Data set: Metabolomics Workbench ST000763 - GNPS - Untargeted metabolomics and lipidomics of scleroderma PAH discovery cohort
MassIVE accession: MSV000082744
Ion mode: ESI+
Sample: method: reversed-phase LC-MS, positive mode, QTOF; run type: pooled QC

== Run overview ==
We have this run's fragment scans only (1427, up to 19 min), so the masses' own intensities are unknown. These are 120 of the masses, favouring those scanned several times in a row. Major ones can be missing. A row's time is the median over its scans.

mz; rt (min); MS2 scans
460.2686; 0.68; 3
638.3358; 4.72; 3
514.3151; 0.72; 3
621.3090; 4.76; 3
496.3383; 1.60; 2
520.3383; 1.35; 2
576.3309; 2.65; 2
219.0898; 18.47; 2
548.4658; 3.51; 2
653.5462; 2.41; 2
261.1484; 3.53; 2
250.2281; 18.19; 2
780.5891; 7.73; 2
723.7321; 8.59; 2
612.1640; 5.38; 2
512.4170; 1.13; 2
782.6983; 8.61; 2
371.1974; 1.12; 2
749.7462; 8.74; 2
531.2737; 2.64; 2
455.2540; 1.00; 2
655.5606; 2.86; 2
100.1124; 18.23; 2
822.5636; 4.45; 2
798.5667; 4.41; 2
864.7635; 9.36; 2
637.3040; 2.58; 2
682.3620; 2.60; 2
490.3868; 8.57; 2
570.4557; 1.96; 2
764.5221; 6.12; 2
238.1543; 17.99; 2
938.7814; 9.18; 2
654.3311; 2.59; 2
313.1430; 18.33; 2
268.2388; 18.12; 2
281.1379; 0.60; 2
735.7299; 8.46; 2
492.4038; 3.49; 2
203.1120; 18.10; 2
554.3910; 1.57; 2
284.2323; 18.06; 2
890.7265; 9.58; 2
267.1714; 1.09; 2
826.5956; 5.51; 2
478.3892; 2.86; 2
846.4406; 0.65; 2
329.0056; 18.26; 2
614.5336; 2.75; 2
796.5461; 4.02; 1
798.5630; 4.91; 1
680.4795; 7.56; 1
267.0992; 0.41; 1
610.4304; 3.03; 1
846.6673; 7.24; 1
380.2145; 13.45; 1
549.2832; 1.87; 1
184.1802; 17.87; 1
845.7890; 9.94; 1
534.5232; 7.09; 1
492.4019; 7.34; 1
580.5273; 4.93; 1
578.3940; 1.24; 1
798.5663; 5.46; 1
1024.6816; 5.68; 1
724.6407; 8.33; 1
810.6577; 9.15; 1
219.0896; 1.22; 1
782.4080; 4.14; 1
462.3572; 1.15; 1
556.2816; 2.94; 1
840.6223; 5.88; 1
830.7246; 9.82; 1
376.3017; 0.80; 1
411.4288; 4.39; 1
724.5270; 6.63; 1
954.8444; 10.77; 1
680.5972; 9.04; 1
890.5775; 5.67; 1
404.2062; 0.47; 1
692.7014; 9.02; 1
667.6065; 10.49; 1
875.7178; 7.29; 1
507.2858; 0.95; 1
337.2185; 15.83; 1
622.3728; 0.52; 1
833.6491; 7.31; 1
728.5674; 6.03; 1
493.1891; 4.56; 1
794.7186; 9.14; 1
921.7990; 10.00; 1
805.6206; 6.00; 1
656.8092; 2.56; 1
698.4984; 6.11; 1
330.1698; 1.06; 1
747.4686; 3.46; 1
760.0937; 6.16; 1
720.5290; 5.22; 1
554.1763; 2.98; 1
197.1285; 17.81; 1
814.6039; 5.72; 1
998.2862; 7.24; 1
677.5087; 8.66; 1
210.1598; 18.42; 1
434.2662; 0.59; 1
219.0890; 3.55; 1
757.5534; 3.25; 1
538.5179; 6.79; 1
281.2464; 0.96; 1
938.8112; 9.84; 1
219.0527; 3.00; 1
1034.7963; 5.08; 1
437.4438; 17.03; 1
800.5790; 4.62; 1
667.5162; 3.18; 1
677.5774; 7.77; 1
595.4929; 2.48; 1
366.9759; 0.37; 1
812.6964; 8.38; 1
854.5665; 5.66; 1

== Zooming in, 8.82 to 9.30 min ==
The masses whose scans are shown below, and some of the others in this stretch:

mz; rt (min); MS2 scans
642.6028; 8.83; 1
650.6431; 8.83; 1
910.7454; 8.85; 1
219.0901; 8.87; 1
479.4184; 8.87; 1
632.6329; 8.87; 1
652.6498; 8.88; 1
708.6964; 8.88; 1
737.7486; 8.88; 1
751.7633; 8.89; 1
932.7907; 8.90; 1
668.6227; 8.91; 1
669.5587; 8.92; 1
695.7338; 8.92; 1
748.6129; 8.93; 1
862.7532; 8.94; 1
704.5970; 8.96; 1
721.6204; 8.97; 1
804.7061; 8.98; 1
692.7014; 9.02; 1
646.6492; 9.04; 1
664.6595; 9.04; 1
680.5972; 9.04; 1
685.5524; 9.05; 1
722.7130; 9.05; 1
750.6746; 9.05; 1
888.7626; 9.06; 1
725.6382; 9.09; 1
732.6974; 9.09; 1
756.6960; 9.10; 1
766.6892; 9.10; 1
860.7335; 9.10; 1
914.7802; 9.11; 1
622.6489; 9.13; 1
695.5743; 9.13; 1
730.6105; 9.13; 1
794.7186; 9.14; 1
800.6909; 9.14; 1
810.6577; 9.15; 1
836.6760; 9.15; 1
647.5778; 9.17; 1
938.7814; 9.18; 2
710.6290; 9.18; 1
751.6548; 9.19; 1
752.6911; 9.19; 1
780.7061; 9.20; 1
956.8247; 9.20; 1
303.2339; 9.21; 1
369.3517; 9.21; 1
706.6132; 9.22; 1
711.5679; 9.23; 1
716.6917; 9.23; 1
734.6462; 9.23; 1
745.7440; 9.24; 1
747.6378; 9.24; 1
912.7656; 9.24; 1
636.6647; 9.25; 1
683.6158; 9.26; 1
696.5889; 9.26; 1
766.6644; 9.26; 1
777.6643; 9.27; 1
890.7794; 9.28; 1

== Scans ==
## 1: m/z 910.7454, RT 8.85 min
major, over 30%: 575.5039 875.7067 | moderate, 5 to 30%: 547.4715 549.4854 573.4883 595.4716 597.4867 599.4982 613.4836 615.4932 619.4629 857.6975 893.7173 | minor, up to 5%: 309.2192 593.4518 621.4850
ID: Ion formula probably C57H100NO7+.

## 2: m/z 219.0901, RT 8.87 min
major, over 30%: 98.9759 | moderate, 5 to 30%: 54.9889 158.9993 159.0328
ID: Likely metal adduct ion. (p = 0.71)

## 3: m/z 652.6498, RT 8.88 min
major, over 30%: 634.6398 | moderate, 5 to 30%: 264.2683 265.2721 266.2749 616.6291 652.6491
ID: Ion formula C42H84NO3+; adduct and structure open. What was isolated is the M+2 isotope of that ion.

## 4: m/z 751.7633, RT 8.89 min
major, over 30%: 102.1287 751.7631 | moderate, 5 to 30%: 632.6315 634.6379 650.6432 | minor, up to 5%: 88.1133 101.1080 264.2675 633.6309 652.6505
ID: By mass alone: 102.1287 C6H16N+, 101.1080 C5H13N2+, 88.1133 C5H14N+. Tentative formulas, best first: C48H99N2O3+ 0.21. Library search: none.

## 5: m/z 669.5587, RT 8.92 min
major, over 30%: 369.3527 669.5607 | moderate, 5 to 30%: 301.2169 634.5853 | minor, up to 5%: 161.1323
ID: Tentatively CC(C=CC1=C(C)CCCC1(C)C)=CC=CC(C)=CC(=O)OC1CCC2(C)C(=CCC3C2CCC2(C)C(C(C)CCCC(C)C)CCC32)C1 or a related isomer (C47H72O2, [M+H]+). (p = 0.51).
Peak formulas, by exact mass: 161.1323 C12H17+; 301.2169 C20H29O2+; 369.3527 C27H45+; 669.5607 C47H73O2+ precursor
Structure candidates for C47H72O2 [M+H]+, most likely first: CC(C=CC1=C(C)CCCC1(C)C)=CC=CC(C)=CC(=O)OC1CCC2(C)C(=CCC3C2CCC2(C)C(C(C)CCCC(C)C)CCC32)C1: 26%; CC(C=CC1=C(C)CCCC1(C)C)=CC=CC(C)=CC(=O)OC1CCC2(C)C(=CCC3C4CC(C(C)CCCC(C)C)CC4(C)CCC32)C1: 11%; other: 63%

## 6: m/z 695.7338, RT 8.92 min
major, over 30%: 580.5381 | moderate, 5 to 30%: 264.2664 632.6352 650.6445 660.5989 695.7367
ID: Likely inorganic or metal-containing ion. (p = 0.80)

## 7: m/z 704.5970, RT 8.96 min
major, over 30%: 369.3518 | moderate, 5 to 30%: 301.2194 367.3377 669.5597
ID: Lipid CE 20:5;O (C47H74O3, [M+NH4]+); chains and positions are not fixed. (p = 0.94).
Peak formulas, by exact mass: 367.3377 C27H43+; 369.3518 C27H45+; 669.5597 C47H73O2+

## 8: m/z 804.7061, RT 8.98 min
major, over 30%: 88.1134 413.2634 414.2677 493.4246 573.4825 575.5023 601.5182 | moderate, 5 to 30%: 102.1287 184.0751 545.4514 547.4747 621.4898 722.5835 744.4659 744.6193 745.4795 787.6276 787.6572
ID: Ion formula C50H94NO6+; adduct and structure open. A better scan would help confirm this.

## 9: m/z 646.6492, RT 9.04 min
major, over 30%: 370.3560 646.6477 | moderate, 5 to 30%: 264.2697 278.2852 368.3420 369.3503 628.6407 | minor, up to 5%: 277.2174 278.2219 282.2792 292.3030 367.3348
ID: Ion formula probably C43H84NO2+.

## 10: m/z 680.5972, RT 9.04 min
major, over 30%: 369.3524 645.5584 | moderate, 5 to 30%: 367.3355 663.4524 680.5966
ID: Ion C45H78NO3+, likely [M+NH4]+ of C45H74O3; structure open. (p = 0.99).
Peak formulas, by exact mass: 367.3355 C27H43+; 369.3524 C27H45+; 645.5584 C45H73O2+; 680.5966 C45H78NO3+ precursor

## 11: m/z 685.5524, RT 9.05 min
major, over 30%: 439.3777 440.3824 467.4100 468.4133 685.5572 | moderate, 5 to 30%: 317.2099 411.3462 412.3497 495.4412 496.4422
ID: Appears at about the same time as scan 10, and the two masses fit one molecule, C45H74O3, as [M+NH4]+ there and [M+Na]+ here. So this ion is probably C45H74NaO3+.

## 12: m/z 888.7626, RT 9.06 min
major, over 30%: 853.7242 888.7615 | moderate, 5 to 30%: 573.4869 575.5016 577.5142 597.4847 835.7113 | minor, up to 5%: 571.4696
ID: Ion C55H102NO7+, likely [M+NH4]+ of C55H98O7; structure open. (p = 0.99).
Peak formulas, by exact mass: 571.4696 C37H63O4+; 573.4869 C37H65O4+; 575.5016 C37H67O4+; 853.7242 C55H97O6+; 888.7615 C55H102NO7+ precursor

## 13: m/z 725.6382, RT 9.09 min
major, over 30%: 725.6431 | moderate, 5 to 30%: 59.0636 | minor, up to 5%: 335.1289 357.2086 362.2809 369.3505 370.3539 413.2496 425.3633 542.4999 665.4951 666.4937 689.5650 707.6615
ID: Ion formula C43H85N2O6+; adduct and structure open. Another ion of the same compound would help confirm this.

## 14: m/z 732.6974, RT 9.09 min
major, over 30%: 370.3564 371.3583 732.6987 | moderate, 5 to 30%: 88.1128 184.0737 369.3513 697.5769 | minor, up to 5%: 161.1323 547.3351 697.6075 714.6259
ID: By mass alone: 161.1323 C12H17+, 88.1128 C5H14N+. Formula: undetermined. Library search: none.

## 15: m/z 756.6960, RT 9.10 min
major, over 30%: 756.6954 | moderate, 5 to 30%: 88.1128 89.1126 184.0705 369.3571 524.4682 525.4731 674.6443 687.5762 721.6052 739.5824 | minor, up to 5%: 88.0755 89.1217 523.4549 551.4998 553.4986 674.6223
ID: By mass alone: 88.1128 C5H14N+, 88.0755 C4H10NO+. Formula: undetermined. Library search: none.

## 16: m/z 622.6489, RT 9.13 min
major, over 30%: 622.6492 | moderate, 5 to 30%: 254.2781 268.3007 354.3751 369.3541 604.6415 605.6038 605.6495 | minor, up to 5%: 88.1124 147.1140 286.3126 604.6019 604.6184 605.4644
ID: Ion C41H84NO2+, likely [M+H]+ of C41H83NO2; structure open. A better scan would help confirm this. (p = 0.70).
Peak formulas, by exact mass: 88.1124 C5H14N+; 268.3007 C18H38N+; 286.3126 C18H40NO+; 354.3751 C23H48NO+; 604.6415 C41H82NO+; 622.6492 C41H84NO2+ precursor

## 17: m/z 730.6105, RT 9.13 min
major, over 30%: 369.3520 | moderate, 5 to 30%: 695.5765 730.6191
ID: Probably CE 22:6;O, C49H76O3, as [M+NH4]+. (p = 0.85).
Peak formulas, by exact mass: 369.3520 C27H45+; 695.5765 C49H75O2+; 730.6191 C49H80NO3+ precursor

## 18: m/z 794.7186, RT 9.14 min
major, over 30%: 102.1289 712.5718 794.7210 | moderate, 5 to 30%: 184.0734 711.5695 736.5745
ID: Ion formula probably C49H96NO6+. A better scan would help confirm this.

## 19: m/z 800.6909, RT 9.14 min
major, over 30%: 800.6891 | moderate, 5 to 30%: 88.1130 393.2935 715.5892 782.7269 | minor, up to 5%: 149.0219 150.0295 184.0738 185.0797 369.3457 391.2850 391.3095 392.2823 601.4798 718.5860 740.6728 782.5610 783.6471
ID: By mass alone: 150.0295 C6H4N3O2+, 88.1130 C5H14N+. Formula: undetermined. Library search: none.

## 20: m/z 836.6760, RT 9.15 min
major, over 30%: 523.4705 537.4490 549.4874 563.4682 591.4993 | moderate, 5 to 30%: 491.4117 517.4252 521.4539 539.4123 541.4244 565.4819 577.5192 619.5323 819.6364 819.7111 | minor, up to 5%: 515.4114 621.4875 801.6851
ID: Ion formula probably C53H90NO6+.
Peak formulas, by exact mass: 491.4117 C31H55O4+; 515.4114 C33H55O4+; 517.4252 C33H57O4+; 523.4705 C33H63O4+; 537.4490 C33H61O5+; 539.4123 C35H55O4+; 541.4244 C35H57O4+; 549.4874 C35H65O4+; 563.4682 C35H63O5+; 565.4819 C35H65O5+; 577.5192 C37H69O4+; 591.4993 C37H67O5+; 619.5323 C39H71O5+; 621.4875 C41H65O4+

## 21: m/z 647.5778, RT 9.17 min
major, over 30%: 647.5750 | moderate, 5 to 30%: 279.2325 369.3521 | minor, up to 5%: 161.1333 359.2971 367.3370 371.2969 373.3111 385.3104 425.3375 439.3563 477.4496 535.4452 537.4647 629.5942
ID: A weak lead: CE 18:3, C45H74O2, [M+H]+. (p = 0.50).
Peak formulas, by exact mass: 161.1333 C12H17+; 279.2325 C18H31O2+; 359.2971 C24H39O2+; 367.3370 C27H43+; 369.3521 C27H45+; 371.2969 C25H39O2+; 373.3111 C25H41O2+; 385.3104 C26H41O2+; 439.3563 C30H47O2+; 477.4496 C35H57+; 537.4647 C37H61O2+; 647.5750 C45H75O2+ precursor

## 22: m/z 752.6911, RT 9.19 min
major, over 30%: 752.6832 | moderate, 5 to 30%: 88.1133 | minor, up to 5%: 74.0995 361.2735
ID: By mass alone: 88.1133 C5H14N+. Tentative formulas, best first: C50H90NO3+ 0.82. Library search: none.

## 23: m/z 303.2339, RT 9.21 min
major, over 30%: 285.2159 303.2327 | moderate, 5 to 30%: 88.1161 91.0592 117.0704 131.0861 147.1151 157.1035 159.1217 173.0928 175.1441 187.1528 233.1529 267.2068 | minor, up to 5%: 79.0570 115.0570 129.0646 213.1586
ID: By mass alone: 131.0861 C10H11+, 117.0704 C9H9+. Formula: undetermined. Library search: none.

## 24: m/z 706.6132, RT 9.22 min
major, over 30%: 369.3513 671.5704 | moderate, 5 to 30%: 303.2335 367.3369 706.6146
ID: Lipid CE 20:4;O (C47H76O3, [M+NH4]+); chains and positions are not fixed. (p = 0.99).
Peak formulas, by exact mass: 303.2335 C20H31O2+; 367.3369 C27H43+; 369.3513 C27H45+; 706.6146 C47H80NO3+ precursor

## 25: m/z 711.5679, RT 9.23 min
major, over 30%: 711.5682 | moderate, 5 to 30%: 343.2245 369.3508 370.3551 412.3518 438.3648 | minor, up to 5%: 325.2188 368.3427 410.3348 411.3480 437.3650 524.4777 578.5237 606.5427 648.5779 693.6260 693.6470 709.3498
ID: Comes out with scan 24, and together they fit one molecule, C47H76O3, as [M+NH4]+ there and [M+Na]+ here. The ion is then C47H76NaO3+.

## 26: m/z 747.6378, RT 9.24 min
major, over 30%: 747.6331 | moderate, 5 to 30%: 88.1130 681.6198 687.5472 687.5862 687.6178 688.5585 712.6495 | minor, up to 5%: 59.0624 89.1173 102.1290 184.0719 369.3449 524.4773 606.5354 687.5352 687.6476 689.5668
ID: Precursor loses C2H4O2 to 687.6178. By mass alone: 102.1290 C6H16N+, 88.1130 C5H14N+. Formula: undetermined. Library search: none.

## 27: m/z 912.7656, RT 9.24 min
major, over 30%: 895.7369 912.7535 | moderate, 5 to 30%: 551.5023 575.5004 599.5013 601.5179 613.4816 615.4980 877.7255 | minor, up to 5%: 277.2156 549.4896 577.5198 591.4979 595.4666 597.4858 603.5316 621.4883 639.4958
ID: Ion formula probably C57H102NO7+.
Peak formulas, by exact mass: 277.2156 C18H29O2+; 549.4896 C35H65O4+; 551.5023 C35H67O4+; 577.5198 C37H69O4+; 591.4979 C37H67O5+; 597.4858 C39H65O4+; 599.5013 C39H67O4+; 601.5179 C39H69O4+; 613.4816 C39H65O5+; 615.4980 C39H67O5+; 639.4958 C41H67O5+; 877.7255 C57H97O6+; 895.7369 C57H99O7+

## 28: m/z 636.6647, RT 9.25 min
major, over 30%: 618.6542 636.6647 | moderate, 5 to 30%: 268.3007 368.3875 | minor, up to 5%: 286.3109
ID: Tentatively N-[(2S,3R)-3-hydroxyoctadecan-2-yl]tetracosanamide, CCCCCCCCCCCCCCCCCCCCCCCC(=O)NC(C)C(O)CCCCCCCCCCCCCCC or a related isomer (C42H85NO2, [M+H]+). (p = 0.53).
Peak formulas, by exact mass: 268.3007 C18H38N+; 286.3109 C18H40NO+; 368.3875 C24H50NO+; 618.6542 C42H84NO+; 636.6647 C42H86NO2+ precursor

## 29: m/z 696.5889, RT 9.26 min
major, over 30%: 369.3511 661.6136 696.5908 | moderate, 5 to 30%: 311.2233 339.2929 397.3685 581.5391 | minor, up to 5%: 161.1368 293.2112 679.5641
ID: Ion formula probably C45H78NO4+. (p = 0.83).
Peak formulas, by exact mass: 293.2112 C18H29O3+; 311.2233 C18H31O4+; 339.2929 C24H37N+•; 369.3511 C27H45+; 397.3685 C25H49O3+; 679.5641 C45H75O4+; 696.5908 C45H78NO4+ precursor

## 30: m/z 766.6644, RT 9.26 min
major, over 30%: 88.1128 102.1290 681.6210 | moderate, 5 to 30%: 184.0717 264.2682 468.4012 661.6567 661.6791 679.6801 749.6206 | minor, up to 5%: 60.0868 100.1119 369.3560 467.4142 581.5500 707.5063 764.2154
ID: By mass alone: 102.1290 C6H16N+, 88.1128 C5H14N+. Formula: undetermined. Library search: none.

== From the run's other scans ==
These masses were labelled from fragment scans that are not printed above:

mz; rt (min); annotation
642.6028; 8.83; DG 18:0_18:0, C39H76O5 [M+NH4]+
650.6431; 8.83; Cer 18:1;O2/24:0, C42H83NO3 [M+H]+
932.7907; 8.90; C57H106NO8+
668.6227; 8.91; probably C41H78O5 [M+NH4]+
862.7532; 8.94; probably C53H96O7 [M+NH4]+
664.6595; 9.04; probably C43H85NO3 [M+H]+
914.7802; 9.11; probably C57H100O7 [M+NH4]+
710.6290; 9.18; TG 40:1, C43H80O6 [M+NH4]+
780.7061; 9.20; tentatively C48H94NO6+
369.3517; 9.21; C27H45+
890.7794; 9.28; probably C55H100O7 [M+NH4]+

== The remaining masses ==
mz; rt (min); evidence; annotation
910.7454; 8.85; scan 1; tentatively C57H100NO7+
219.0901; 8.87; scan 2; probably a metal adduct ion
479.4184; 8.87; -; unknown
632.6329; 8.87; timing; probably [M+H-H2O]+ of the molecule that gives 650.6431 (Cer 18:1;O2/24:0)
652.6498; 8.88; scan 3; perhaps an isotope peak of C42H84NO3+
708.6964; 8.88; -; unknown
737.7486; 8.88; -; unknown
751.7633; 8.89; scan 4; unknown
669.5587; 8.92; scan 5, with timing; tentatively CC(C=CC1=C(C)CCCC1(C)C)=CC=CC(C)=CC(=O)OC1CCC2(C)C(=CCC3C2CCC2(C)C(C(C)CCCC(C)C)CCC32)C1 or an isomer, C47H72O2 [M+H]+, though it may just be [M+H-H2O]+ of the molecule that gives 704.5970 (CE 20:5;O)
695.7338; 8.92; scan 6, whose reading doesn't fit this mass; unknown
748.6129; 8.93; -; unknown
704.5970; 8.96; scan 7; CE 20:5;O, C47H74O3 [M+NH4]+
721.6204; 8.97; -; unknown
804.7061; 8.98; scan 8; probably C50H94NO6+
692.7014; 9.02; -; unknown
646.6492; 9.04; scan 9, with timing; probably [M+H-H2O]+ of the molecule that gives 664.6595 (C43H85NO3)
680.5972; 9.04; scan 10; probably C45H74O3 [M+NH4]+
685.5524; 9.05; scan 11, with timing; probably [M+Na]+ of the molecule that gives 680.5972 (C45H74O3)
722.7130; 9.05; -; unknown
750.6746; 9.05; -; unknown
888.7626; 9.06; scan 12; probably C55H98O7 [M+NH4]+
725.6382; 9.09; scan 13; probably C43H85N2O6+
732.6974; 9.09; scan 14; unknown
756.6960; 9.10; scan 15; unknown
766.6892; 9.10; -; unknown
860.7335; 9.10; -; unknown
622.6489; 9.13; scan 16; probably C41H83NO2 [M+H]+
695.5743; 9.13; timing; probably [M+H-H2O]+ of the molecule that gives 730.6105 (likely CE 22:6;O)
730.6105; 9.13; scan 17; likely CE 22:6;O, C49H76O3 [M+NH4]+
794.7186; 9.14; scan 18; tentatively C49H96NO6+
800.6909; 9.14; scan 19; unknown
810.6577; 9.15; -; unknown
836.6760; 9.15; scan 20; tentatively C53H90NO6+
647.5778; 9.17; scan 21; tentatively CE 18:3, C45H74O2 [M+H]+
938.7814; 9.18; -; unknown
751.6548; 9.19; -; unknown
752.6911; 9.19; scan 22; unknown
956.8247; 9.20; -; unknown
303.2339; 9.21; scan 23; unknown
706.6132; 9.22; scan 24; CE 20:4;O, C47H76O3 [M+NH4]+
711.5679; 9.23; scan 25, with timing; probably [M+Na]+ of the molecule that gives 706.6132 (CE 20:4;O)
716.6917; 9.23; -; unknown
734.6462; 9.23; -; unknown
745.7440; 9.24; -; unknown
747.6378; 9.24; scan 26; unknown
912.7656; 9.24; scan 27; tentatively C57H102NO7+
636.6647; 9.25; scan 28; tentatively N-[(2S,3R)-3-hydroxyoctadecan-2-yl]tetracosanamide or an isomer, C42H85NO2 [M+H]+
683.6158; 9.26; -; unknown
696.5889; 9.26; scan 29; tentatively C45H78NO4+
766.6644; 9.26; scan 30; unknown
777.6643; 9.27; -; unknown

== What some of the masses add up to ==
- At 8.83 min, 2 masses probably come from one molecule, Cer 18:1;O2/24:0 (C42H83NO3): 650.6431 [M+H]+ and 632.6329 [M+H-H2O]+.
- At 9.04 min, 2 masses probably come from one molecule, C43H85NO3: 664.6595 [M+H]+ and 646.6492 [M+H-H2O]+.
- At 9.04 min, 2 masses probably come from one molecule, C45H74O3: 680.5972 [M+NH4]+ and 685.5524 [M+Na]+.
- At 9.13 min, 2 masses probably come from one molecule, likely CE 22:6;O (C49H76O3): 730.6105 [M+NH4]+ and 695.5743 [M+H-H2O]+.
- At 9.22 min, 2 masses probably come from one molecule, CE 20:4;O (C47H76O3): 706.6132 [M+NH4]+ and 711.5679 [M+Na]+.